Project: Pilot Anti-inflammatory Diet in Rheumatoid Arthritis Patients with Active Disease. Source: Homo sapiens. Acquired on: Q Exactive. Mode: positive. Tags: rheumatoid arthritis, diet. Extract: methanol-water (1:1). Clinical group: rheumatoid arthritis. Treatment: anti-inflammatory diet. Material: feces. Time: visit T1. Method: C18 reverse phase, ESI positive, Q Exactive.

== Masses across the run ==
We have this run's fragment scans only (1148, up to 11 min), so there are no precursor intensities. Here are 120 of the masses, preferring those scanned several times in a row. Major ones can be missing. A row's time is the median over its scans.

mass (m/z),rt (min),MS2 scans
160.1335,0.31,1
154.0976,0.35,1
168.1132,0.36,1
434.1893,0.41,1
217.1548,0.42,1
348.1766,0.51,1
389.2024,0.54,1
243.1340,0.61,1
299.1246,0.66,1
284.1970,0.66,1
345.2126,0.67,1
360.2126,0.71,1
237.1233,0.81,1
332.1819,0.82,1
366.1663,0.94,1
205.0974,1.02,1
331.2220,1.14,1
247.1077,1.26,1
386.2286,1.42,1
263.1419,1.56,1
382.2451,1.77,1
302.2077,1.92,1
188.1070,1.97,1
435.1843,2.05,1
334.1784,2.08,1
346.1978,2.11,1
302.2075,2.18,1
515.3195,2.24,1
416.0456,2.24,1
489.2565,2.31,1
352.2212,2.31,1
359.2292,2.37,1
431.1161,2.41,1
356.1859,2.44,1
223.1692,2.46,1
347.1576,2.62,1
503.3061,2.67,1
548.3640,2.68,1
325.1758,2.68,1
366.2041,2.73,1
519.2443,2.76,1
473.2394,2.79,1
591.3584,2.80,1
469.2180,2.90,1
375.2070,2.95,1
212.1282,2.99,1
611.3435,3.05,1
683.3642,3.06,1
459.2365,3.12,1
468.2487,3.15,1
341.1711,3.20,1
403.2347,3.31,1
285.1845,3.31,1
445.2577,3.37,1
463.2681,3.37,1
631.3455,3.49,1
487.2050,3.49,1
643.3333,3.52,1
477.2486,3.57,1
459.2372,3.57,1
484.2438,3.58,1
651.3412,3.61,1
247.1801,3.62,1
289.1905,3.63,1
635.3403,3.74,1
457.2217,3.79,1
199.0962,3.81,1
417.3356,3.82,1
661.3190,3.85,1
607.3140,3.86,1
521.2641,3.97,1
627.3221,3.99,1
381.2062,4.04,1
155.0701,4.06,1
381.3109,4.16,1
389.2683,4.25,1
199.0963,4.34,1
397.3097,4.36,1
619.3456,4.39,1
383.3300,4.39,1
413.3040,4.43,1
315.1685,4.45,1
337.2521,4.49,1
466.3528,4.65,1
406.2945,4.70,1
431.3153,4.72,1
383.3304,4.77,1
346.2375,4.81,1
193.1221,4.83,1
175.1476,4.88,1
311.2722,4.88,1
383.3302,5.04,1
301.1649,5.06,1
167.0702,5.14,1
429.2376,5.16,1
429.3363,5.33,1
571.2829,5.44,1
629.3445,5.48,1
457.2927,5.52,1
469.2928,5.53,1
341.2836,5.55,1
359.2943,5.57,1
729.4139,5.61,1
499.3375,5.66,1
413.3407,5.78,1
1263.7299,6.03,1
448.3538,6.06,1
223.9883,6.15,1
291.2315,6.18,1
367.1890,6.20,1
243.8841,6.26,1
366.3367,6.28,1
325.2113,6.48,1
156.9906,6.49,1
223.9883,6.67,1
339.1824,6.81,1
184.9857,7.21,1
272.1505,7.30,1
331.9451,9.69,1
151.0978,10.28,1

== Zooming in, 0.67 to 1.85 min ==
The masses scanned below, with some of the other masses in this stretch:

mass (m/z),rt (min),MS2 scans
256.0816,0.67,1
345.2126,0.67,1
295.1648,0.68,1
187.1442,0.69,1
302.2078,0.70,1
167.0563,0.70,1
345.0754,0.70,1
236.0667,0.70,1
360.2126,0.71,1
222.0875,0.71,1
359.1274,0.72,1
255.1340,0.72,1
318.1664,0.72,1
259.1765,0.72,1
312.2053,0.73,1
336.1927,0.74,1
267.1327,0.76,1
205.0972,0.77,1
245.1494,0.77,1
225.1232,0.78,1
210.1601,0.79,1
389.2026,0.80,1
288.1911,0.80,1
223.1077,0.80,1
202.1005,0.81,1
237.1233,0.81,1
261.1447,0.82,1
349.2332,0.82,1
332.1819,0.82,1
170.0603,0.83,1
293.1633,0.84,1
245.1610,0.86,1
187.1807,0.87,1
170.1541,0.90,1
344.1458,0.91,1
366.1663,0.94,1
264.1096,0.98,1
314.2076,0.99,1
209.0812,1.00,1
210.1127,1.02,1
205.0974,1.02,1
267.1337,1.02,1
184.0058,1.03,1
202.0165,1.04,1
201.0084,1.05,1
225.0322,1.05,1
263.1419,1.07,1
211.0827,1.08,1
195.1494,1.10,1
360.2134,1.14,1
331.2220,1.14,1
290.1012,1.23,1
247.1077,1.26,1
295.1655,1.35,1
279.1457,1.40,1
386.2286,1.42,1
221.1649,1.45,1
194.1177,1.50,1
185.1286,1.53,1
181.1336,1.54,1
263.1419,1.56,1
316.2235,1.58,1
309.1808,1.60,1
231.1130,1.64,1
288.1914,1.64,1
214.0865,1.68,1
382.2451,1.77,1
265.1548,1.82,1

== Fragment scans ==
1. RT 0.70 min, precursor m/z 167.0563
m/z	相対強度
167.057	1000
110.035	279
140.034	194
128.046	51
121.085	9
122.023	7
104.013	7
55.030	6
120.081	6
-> Tentatively 1-Methylxanthine, Cn1c(=O)[nH]c2nc[nH]c2c1=O (C6H6N4O2, [M+H]+). Confidence 0.61.
Candidates for C6H6N4O2 [M+H]+, with the chance of each:
- 1-Methylxanthine, Cn1c(=O)[nH]c2nc[nH]c2c1=O, p=0.61
- none of these, p=0.39
Peak assignments:
- 167.057: precursor
- 128.046: C4H6N3O2+ (C2HN lost)
- 110.035: C4H4N3O+ (C2H3NO lost)

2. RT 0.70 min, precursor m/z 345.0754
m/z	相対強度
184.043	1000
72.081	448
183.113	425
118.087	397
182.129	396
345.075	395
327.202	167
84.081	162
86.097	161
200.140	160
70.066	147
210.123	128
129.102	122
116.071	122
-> Low-mass fragments fit 129.102 C6H13N2O+, 118.087 C5H12NO2+, 116.071 C5H10NO2+, 86.097 C5H12N+, 84.081 C5H10N+, 72.081 C4H10N+, 70.066 C4H8N+. Ranked ion formulas (unconfirmed): C13H17N2O7S+, score 0.12.

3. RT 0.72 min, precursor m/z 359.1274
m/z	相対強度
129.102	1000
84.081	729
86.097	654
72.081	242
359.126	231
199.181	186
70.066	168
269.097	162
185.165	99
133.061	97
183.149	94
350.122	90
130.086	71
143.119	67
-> Ranked ion formulas (unconfirmed): C15H23N2O6S+, score 0.54. Top candidate: [M+H]+ of C15H22N2O6S. Assuming C15H23N2O6S+: peaks explained: 269.097 C12H17N2O3S+, 183.149 C10H19N2O+, 143.119 C7H15N2O+, 133.061 C4H9N2O3+, 130.086 C6H12NO2+, 129.102 C6H13N2O+, 86.097 C5H12N+, 84.081 C5H10N+, 72.081 C4H10N+, 70.066 C4H8N+.

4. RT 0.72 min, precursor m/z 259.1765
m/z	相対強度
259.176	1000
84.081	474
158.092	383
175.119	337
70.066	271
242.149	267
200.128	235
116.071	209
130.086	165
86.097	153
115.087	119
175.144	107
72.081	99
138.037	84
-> [M+H]+ of C11H22N4O3; a weak lead is Arg-C5:0, CCCCC(=O)NC(CCCNC(=N)N)C(=O)O or something close to it. This structure is predicted, not taken from a compound database. Confidence 0.53.
Peak assignments:
- 259.176: precursor
- 200.128: C10H18NO3+ (CH5N3 lost)
- 175.144: C8H19N2O2+ (C3H4N2O lost)
- 175.119: C6H15N4O2+ (C5H8O lost)
- 158.092: C6H12N3O2+
- 130.086: C6H12NO2+
- 116.071: C5H10NO2+
- 115.087: C5H11N2O+
- 86.097: C5H12N+
- 84.081: C5H10N+
- 72.081: C4H10N+
- 70.066: C4H8N+

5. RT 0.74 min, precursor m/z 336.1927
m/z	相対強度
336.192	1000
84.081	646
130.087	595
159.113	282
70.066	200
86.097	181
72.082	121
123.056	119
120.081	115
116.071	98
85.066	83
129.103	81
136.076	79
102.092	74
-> Likely formula C17H25N3O4 ([M+H]+, ion C17H26N3O4+). Confidence 0.72.
Peak assignments:
- 336.192: precursor
- 159.113: C7H15N2O2+
- 136.076: C8H10NO+
- 130.087: C6H12NO2+
- 129.103: C6H13N2O+
- 123.056: C6H7N2O+
- 120.081: C8H10N+
- 116.071: C5H10NO2+
- 102.092: C5H12NO+
- 86.097: C5H12N+
- 85.066: C5H9O+
- 84.081: C5H10N+
- 72.082: C4H10N+
- 70.066: C4H8N+

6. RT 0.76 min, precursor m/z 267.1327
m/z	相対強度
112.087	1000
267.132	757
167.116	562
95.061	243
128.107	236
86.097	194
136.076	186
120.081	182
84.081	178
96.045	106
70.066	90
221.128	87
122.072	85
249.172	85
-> Low-mass fragments fit 136.076 C8H10NO+, 122.072 C6H8N3+, 120.081 C8H10N+, 112.087 C5H10N3+, 96.045 C5H6NO+, 95.061 C5H7N2+, 86.097 C5H12N+, 84.081 C5H10N+, 70.066 C4H8N+.

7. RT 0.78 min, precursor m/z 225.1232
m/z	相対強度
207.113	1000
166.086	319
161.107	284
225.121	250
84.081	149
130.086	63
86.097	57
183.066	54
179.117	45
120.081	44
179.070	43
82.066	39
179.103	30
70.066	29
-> Likely formula C11H16N2O3 ([M+H]+, ion C11H17N2O3+). This scan alone may not settle the call. Confidence 0.84.
Peak assignments:
- 225.121: precursor
- 207.113: C11H15N2O2+ (H2O lost)
- 179.070: C10H11O3+ (CH6N2 lost)
- 166.086: C9H12NO2+ (C2H5NO lost)
- 161.107: C10H13N2+ (CH2O2 + H2O lost)
- 130.086: C6H12NO2+ (C5H5NO lost)
- 120.081: C8H10N+
- 86.097: C5H12N+
- 84.081: C5H10N+

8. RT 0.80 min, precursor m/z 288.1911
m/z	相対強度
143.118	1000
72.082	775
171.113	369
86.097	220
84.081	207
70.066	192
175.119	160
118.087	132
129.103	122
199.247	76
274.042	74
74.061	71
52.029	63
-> [M+H]+ of C13H25N3O4; a weak lead is Val-Ala-Val, CC(NC(=O)C(N)C(C)C)C(=O)NC(C(=O)O)C(C)C or something close to it. Confidence 0.51. Likely class: Polypeptides.
Peak assignments:
- 171.113: C8H15N2O2+
- 143.118: C7H15N2O+
- 129.103: C6H13N2O+
- 118.087: C5H12NO2+
- 86.097: C5H12N+
- 84.081: C5H10N+
- 74.061: C3H8NO+
- 72.082: C4H10N+
- 70.066: C4H8N+

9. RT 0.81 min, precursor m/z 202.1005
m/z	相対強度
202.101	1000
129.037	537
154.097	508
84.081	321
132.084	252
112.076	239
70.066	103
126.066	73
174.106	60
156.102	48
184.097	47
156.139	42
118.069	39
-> Tentative composition C8H16N3OS+. Confidence 0.54.
Peak assignments:
- 202.101: precursor
- 174.106: C7H16N3S+ (CO lost)
- 154.097: C7H12N3O+ (CH4S lost)
- 132.084: C6H14NS+ (C2H2N2O lost)
- 129.037: C6H9OS+ (C2H7N3 lost)
- 126.066: C5H8N3O+ (C3H8S lost)
- 118.069: C5H12NS+ (C3H4N2O lost)
- 112.076: C6H10NO+ (C2H6N2S lost)
- 84.081: C5H10N+
- 70.066: C4H8N+

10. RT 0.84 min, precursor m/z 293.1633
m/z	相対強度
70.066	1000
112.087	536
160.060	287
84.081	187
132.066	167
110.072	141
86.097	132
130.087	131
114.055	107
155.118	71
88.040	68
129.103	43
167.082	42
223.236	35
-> Low-mass fragments fit 155.118 C8H15N2O+, 132.066 C5H10NO3+, 130.087 C6H12NO2+, 114.055 C5H8NO2+, 112.087 C5H10N3+, 88.040 C3H6NO2+, 86.097 C5H12N+, 84.081 C5H10N+, 70.066 C4H8N+. Ranked ion formulas (unconfirmed): C11H25N4O3S+, score 0.12.

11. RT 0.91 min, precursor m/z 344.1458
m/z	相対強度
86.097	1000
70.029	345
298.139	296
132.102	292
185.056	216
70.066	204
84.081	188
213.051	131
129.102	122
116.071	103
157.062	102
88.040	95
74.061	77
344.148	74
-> Low-mass fragments fit 132.102 C6H14NO2+, 129.102 C6H13N2O+, 116.071 C5H10NO2+, 86.097 C5H12N+, 84.081 C5H10N+, 74.061 C3H8NO+, 70.066 C4H8N+, 70.029 C3H4NO+. Ranked ion formulas (unconfirmed): C14H22N3O7+, score 0.25.

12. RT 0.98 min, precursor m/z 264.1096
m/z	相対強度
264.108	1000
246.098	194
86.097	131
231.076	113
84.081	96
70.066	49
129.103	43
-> Low-mass fragments fit 129.103 C6H13N2O+, 86.097 C5H12N+, 84.081 C5H10N+, 70.066 C4H8N+.

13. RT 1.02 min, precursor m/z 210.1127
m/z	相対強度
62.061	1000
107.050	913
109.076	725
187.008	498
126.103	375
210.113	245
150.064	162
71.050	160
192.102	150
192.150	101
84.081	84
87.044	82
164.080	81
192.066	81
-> Tentative composition C11H16NO3+. Confidence 0.88.
Peak assignments:
- 210.113: precursor
- 192.102: C11H14NO2+ (H2O lost)
- 107.050: C7H7O+
- 87.044: C4H7O2+
- 84.081: C5H10N+
- 71.050: C4H7O+
- 62.061: C2H8NO+

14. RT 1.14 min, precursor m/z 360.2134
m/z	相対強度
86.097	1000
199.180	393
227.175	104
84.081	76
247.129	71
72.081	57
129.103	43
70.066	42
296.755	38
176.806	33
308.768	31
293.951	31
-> Likely formula C16H29N3O6 ([M+H]+, ion C16H30N3O6+). Confidence 1.00.
Candidates for C16H29N3O6 [M+H]+, with the chance of each:
- Ile-Ile-Asp, CCC(C)C(N)C(=O)NC(C(=O)NC(CC(=O)O)C(=O)O)C(C)CC, p=0.11
- Ile-Leu-Asp, CCC(C)C(N)C(=O)NC(CC(C)C)C(=O)NC(CC(=O)O)C(=O)O, p=0.09
- Leu-Ile-Asp, CCC(C)C(NC(=O)C(N)CC(C)C)C(=O)NC(CC(=O)O)C(=O)O, p=0.08
- Leu-Leu-Asp, CC(C)CC(N)C(=O)NC(CC(C)C)C(=O)NC(CC(=O)O)C(=O)O, p=0.06
- none of these, p=0.66
Peak assignments:
- 247.129: C10H19N2O5+
- 227.175: C12H23N2O2+
- 199.180: C11H23N2O+
- 129.103: C6H13N2O+
- 86.097: C5H12N+
- 84.081: C5H10N+
- 72.081: C4H10N+
- 70.066: C4H8N+

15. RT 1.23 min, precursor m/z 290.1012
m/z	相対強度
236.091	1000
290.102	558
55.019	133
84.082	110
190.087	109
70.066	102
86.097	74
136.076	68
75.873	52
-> Likely formula C13H17NO5 ([M+Na]+, ion C13H17NNaO5+). This ion alone may not settle the call. Confidence 0.74.
Peak assignments:
- 290.102: precursor
- 236.091: C12H14NO4+ (CH3NaO lost)
- 190.087: C11H12NO2+
- 136.076: C8H10NO+
- 86.097: C5H12N+
- 84.082: C5H10N+
- 70.066: C4H8N+
- 55.019: C3H3O+

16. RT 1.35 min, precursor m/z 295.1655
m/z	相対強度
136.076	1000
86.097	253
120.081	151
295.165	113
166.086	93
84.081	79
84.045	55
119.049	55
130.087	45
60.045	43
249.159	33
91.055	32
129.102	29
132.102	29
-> H-Tyr-Leu-OH, C15H22N2O4, [M+H]+, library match (level 2). SMILES CC(C)CC(NC(=O)C(N)Cc1ccc(O)cc1)C(=O)O Regioisomers cannot be ruled out by MS2.
Peak assignments:
- 295.165: precursor
- 166.086: C9H12NO2+
- 136.076: C8H10NO+
- 132.102: C6H14NO2+
- 130.087: C6H12NO2+
- 129.102: C6H13N2O+
- 120.081: C8H10N+
- 119.049: C8H7O+
- 91.055: C7H7+
- 86.097: C5H12N+
- 84.081: C5H10N+
- 84.045: C4H6NO+

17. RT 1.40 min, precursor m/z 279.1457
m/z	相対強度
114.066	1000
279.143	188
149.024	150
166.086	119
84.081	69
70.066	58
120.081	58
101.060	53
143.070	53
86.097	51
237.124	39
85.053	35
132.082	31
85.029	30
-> [M+H]+ of C13H18N4O3; a weak lead is CN(CC(=O)NC(Cc1ccccc1)C(=O)O)C(=N)N or something close to it. Confidence 0.70.
Peak assignments:
- 279.143: precursor
- 166.086: C9H12NO2+
- 149.024: C8H5O3+
- 143.070: C7H11O3+
- 120.081: C8H10N+
- 114.066: C4H8N3O+
- 101.060: C5H9O2+
- 86.097: C5H12N+
- 84.081: C5H10N+
- 70.066: C4H8N+

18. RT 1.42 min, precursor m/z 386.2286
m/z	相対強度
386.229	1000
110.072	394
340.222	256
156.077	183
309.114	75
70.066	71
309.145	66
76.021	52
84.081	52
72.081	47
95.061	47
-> Tentative composition C18H32N3O6+. Confidence 0.89. Likely class: Carboxylic acids and derivatives.
Peak assignments:
- 386.229: precursor
- 340.222: C17H30N3O4+ (CH2O2 lost)
- 309.145: C15H21N2O5+
- 156.077: C6H10N3O2+
- 110.072: C5H8N3+
- 95.061: C5H7N2+
- 84.081: C5H10N+
- 72.081: C4H10N+
- 70.066: C4H8N+

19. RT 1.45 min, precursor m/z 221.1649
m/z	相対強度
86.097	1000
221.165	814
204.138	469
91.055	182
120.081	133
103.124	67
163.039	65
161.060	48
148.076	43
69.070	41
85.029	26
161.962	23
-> Likely formula C13H20N2O ([M+H]+, ion C13H21N2O+). Confidence 0.99.
Candidates for C13H20N2O [M+H]+, with the chance of each:
- N-(5-aminopentyl)-2-phenylacetamide, NCCCCCNC(=O)Cc1ccccc1 (in silico), p=0.23
- none of these, p=0.77
Peak assignments:
- 221.165: precursor
- 204.138: C13H18NO+ (NH3 lost)
- 148.076: C9H10NO+ (C4H11N lost)
- 120.081: C8H10N+
- 103.124: C5H15N2+
- 91.055: C7H7+
- 86.097: C5H12N+
- 69.070: C5H9+

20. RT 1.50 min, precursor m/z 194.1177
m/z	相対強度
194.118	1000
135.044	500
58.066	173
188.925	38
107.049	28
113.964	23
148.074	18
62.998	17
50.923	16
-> Tentatively (4-carboxyphenyl)methyl-trimethylazanium, C[N+](C)(C)Cc1ccc(C(=O)O)cc1 (C11H16NO2, [M]+). Confidence 0.57.
Candidates for C11H16NO2 [M]+, with the chance of each:
- (4-carboxyphenyl)methyl-trimethylazanium, C[N+](C)(C)Cc1ccc(C(=O)O)cc1, p=0.57
- (3-carboxyphenyl)methyl-trimethylazanium, C[N+](C)(C)Cc1cccc(C(=O)O)c1, p=0.06
- none of these, p=0.37
Peak assignments:
- 194.118: precursor
- 135.044: C8H7O2+ (C3H9N lost)
- 107.049: C7H7O+ (C4H9NO lost)
- 58.066: C3H8N+

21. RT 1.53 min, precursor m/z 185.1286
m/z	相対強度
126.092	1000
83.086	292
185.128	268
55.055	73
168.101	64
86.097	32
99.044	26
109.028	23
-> Ion formula C9H17N2O2+; adduct and structure open. Confidence 0.94.
Peak assignments:
- 185.128: precursor
- 168.101: C9H14NO2+ (NH3 lost)
- 126.092: C7H12NO+ (C2H5NO lost)
- 83.086: C6H11+
- 55.055: C4H7+

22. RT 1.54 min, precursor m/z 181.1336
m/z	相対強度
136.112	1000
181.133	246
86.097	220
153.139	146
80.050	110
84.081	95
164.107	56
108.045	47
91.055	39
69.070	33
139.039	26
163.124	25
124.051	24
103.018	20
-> Ion formula C10H17N2O+; adduct and structure open. Confidence 0.99.
Peak assignments:
- 181.133: precursor
- 164.107: C10H14NO+ (NH3 lost)
- 153.139: C9H17N2+ (CO lost)
- 136.112: C9H14N+ (CH3NO lost)
- 108.045: C6H6NO+ (C4H11N lost)
- 86.097: C5H12N+ (C5H5NO lost)
- 84.081: C5H10N+ (C5H7NO lost)
- 80.050: C5H6N+

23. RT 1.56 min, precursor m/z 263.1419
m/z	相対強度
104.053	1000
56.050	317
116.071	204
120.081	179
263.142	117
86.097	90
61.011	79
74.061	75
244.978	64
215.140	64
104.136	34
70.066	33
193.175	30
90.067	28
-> Likely formula C11H22N2O3S ([M+H]+, ion C11H23N2O3S+). Confidence 0.96. Likely class: Carboxylic acids and derivatives.
Peak assignments:
- 263.142: precursor
- 215.140: C10H19N2O3+ (CH4S lost)
- 120.081: C8H10N+
- 116.071: C5H10NO2+
- 104.053: C4H10NS+
- 86.097: C5H12N+
- 74.061: C3H8NO+
- 61.011: C2H5S+
- 56.050: C3H6N+

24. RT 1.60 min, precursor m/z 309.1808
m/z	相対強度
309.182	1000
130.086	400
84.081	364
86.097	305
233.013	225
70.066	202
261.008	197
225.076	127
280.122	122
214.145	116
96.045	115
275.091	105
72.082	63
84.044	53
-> Tentative composition C16H25N2O4+. Confidence 0.64.
Peak assignments:
- 309.182: precursor
- 214.145: C11H20NO3+ (C5H5NO lost)
- 130.086: C6H12NO2+
- 96.045: C5H6NO+
- 86.097: C5H12N+
- 84.081: C5H10N+
- 84.044: C4H6NO+
- 72.082: C4H10N+
- 70.066: C4H8N+

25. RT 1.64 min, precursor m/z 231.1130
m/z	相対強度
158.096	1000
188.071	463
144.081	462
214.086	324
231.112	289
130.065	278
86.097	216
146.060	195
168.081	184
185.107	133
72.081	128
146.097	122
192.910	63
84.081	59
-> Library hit: Tetrahydroharman-3-carboxylic acid; C13H14N2O2; [M+H]+; CC1NC(C(=O)O)Cc2c1[nH]c1ccccc21.
Peak assignments:
- 231.112: precursor
- 214.086: C13H12NO2+ (NH3 lost)
- 188.071: C11H10NO2+ (C2H5N lost)
- 185.107: C12H13N2+ (CH2O2 lost)
- 168.081: C12H10N+ (CH5NO2 lost)
- 158.096: C11H12N+ (C2H3NO2 lost)
- 146.097: C10H12N+ (C3H3NO2 lost)
- 146.060: C9H8NO+ (C4H7NO lost)
- 144.081: C10H10N+ (C3H5NO2 lost)
- 130.065: C9H8N+ indolylmethyl (quinolinium)

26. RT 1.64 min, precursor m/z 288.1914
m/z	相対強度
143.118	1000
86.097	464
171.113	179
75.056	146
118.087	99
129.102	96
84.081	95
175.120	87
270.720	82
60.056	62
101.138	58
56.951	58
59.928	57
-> Likely formula C13H25N3O4 ([M+H]+, ion C13H26N3O4+). Confidence 0.96.
Candidates for C13H25N3O4 [M+H]+, with the chance of each:
- Gly-Ile-Val, CCC(C)C(NC(=O)CN)C(=O)NC(C(=O)O)C(C)C, p=0.23
- Gly-Leu-Val, CC(C)CC(NC(=O)CN)C(=O)NC(C(=O)O)C(C)C, p=0.07
- none of these, p=0.70
Peak assignments:
- 171.113: C8H15N2O2+
- 143.118: C7H15N2O+
- 129.102: C6H13N2O+
- 118.087: C5H12NO2+
- 86.097: C5H12N+
- 84.081: C5H10N+
- 75.056: C2H7N2O+

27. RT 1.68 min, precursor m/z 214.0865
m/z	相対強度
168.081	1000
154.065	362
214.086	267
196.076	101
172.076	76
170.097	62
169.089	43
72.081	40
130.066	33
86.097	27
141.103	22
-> Elutes with scan 25, and the two masses fit one molecule, C13H14N2O2, as [M+H]+ there and [M+H-NH3]+ here. That would make the ion C13H12NO2+.
Peak assignments:
- 214.086: precursor
- 196.076: C13H10NO+ (H2O lost)
- 172.076: C11H10NO+ (C2H2O lost)
- 170.097: C12H12N+ (CO2 lost)
- 168.081: C12H10N+ (CH2O2 lost)
- 154.065: C11H8N+ (C2H4O2 lost)

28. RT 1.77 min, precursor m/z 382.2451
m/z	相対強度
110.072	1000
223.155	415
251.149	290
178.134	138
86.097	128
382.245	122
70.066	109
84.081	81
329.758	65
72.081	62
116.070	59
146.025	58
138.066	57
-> Likely formula C18H31N5O4 ([M+H]+, ion C18H32N5O4+). Confidence 0.99. Likely class: Polypeptides.
Candidates for C18H31N5O4 [M+H]+, with the chance of each:
- CC(C)CC(NC(=O)C(CC(C)C)NC(=O)C(N)Cc1cnc[nH]1)C(=O)O, p=0.16
- CCC(C)C(NC(=O)C(CC(C)C)NC(=O)C(N)Cc1cnc[nH]1)C(=O)O, p=0.08
- CCC(C)C(NC(=O)C(NC(=O)C(N)Cc1cnc[nH]1)C(C)CC)C(=O)O, p=0.08
- CCC(C)C(NC(=O)C(N)Cc1cnc[nH]1)C(=O)NC(CC(C)C)C(=O)O, p=0.06
- none of these, p=0.62
Peak assignments:
- 382.245: precursor
- 223.155: C11H19N4O+
- 178.134: C10H16N3+
- 138.066: C6H8N3O+
- 110.072: C5H8N3+
- 86.097: C5H12N+
- 84.081: C5H10N+
- 72.081: C4H10N+
- 70.066: C4H8N+

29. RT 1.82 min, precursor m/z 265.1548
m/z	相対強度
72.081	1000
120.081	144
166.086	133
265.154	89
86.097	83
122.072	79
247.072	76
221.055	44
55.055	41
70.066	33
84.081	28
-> C14H20N2O3, seen as [M+H]+. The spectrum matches Valylphenylalanine, CC(C)C(N)C(=O)NC(Cc1ccccc1)C(=O)O (MSI level 2).
Peak assignments:
- 265.154: precursor
- 166.086: C9H12NO2+ (*NC(Cc1ccccc1)C(=O)O)
- 120.081: C8H10N+ phenylalanine immonium
- 86.097: C5H12N+
- 84.081: C5H10N+
- 72.081: C4H10N+ valine immonium
- 70.066: C4H8N+
- 55.055: C4H7+

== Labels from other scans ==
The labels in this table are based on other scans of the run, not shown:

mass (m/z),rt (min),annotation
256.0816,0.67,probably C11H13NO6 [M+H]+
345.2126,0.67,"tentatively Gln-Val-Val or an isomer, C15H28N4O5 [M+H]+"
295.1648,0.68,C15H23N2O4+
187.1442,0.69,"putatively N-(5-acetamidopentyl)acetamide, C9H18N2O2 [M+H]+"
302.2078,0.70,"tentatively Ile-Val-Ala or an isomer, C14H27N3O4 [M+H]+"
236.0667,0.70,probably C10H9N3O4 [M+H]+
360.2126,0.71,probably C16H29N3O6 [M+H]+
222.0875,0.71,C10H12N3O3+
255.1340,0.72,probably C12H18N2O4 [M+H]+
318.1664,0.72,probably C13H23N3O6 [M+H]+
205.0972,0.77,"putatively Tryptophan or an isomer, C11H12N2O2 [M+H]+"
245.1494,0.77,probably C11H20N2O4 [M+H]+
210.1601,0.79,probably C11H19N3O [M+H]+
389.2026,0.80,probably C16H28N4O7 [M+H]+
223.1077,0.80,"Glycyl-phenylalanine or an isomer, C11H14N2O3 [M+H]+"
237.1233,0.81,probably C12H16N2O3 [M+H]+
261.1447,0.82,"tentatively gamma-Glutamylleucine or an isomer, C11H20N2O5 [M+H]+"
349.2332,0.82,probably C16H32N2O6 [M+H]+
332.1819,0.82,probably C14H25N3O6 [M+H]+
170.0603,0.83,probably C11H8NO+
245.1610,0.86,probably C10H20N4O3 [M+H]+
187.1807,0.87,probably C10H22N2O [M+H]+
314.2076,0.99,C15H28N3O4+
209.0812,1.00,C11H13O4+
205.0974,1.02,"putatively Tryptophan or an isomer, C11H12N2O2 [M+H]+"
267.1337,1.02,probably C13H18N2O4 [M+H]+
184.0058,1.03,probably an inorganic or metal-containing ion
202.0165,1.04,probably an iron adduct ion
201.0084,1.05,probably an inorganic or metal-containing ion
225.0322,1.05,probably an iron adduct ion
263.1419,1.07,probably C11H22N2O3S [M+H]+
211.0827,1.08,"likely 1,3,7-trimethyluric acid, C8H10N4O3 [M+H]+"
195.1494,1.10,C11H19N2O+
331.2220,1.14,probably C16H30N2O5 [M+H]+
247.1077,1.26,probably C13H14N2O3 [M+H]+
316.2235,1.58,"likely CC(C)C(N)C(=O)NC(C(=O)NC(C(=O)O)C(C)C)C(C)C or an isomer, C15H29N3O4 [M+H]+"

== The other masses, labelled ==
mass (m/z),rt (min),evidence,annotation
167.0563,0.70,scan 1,"tentatively 1-Methylxanthine, C6H6N4O2 [M+H]+"
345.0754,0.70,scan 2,unknown
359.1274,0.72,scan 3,unknown
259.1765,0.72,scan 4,"tentatively Arg-C5:0 or an isomer, C11H22N4O3 [M+H]+"
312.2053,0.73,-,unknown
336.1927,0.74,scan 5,probably C17H25N3O4 [M+H]+
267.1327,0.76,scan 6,unknown
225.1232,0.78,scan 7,probably C11H16N2O3 [M+H]+
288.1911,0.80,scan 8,"tentatively Val-Ala-Val or an isomer, C13H25N3O4 [M+H]+"
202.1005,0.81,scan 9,tentatively C8H16N3OS+
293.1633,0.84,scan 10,unknown
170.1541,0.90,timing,probably [M+H-NH3]+ of the molecule that gives 187.1807 (C10H22N2O)
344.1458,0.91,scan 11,unknown
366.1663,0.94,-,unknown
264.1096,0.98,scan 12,unknown
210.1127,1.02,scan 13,tentatively C11H16NO3+
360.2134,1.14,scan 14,probably C16H29N3O6 [M+H]+
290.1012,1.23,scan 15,probably C13H17NO5 [M+Na]+
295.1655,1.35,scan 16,"putatively H-Tyr-Leu-OH or an isomer, C15H22N2O4 [M+H]+"
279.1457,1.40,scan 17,"tentatively CN(CC(=O)NC(Cc1ccccc1)C(=O)O)C(=N)N or an isomer, C13H18N4O3 [M+H]+"
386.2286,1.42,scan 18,tentatively C18H32N3O6+
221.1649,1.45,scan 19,probably C13H20N2O [M+H]+
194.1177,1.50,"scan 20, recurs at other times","tentatively (4-carboxyphenyl)methyl-trimethylazanium, C11H16NO2 [M]+, usually a lab contaminant (perhaps background, or a peak's tail)"
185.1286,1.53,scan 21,C9H17N2O2+
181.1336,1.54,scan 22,C10H17N2O+
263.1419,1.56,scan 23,probably C11H22N2O3S [M+H]+
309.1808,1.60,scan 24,tentatively C16H25N2O4+
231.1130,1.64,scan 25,"putatively Tetrahydroharman-3-carboxylic acid, C13H14N2O2 [M+H]+"
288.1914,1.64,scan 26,probably C13H25N3O4 [M+H]+
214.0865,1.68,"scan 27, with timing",probably [M+H-NH3]+ of the molecule that gives 231.1130 (putatively Tetrahydroharman-3-carboxylic acid)
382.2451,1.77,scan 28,probably C18H31N5O4 [M+H]+
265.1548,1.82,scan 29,"putatively Valylphenylalanine, C14H20N2O3 [M+H]+"

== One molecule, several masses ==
- At 0.87 min, 2 masses probably come from one molecule, C10H22N2O: 187.1807 [M+H]+ and 170.1541 [M+H-NH3]+.
- At 1.64 min, 2 masses probably come from one molecule, putatively Tetrahydroharman-3-carboxylic acid (C13H14N2O2): 231.1130 [M+H]+ and 214.0865 [M+H-NH3]+.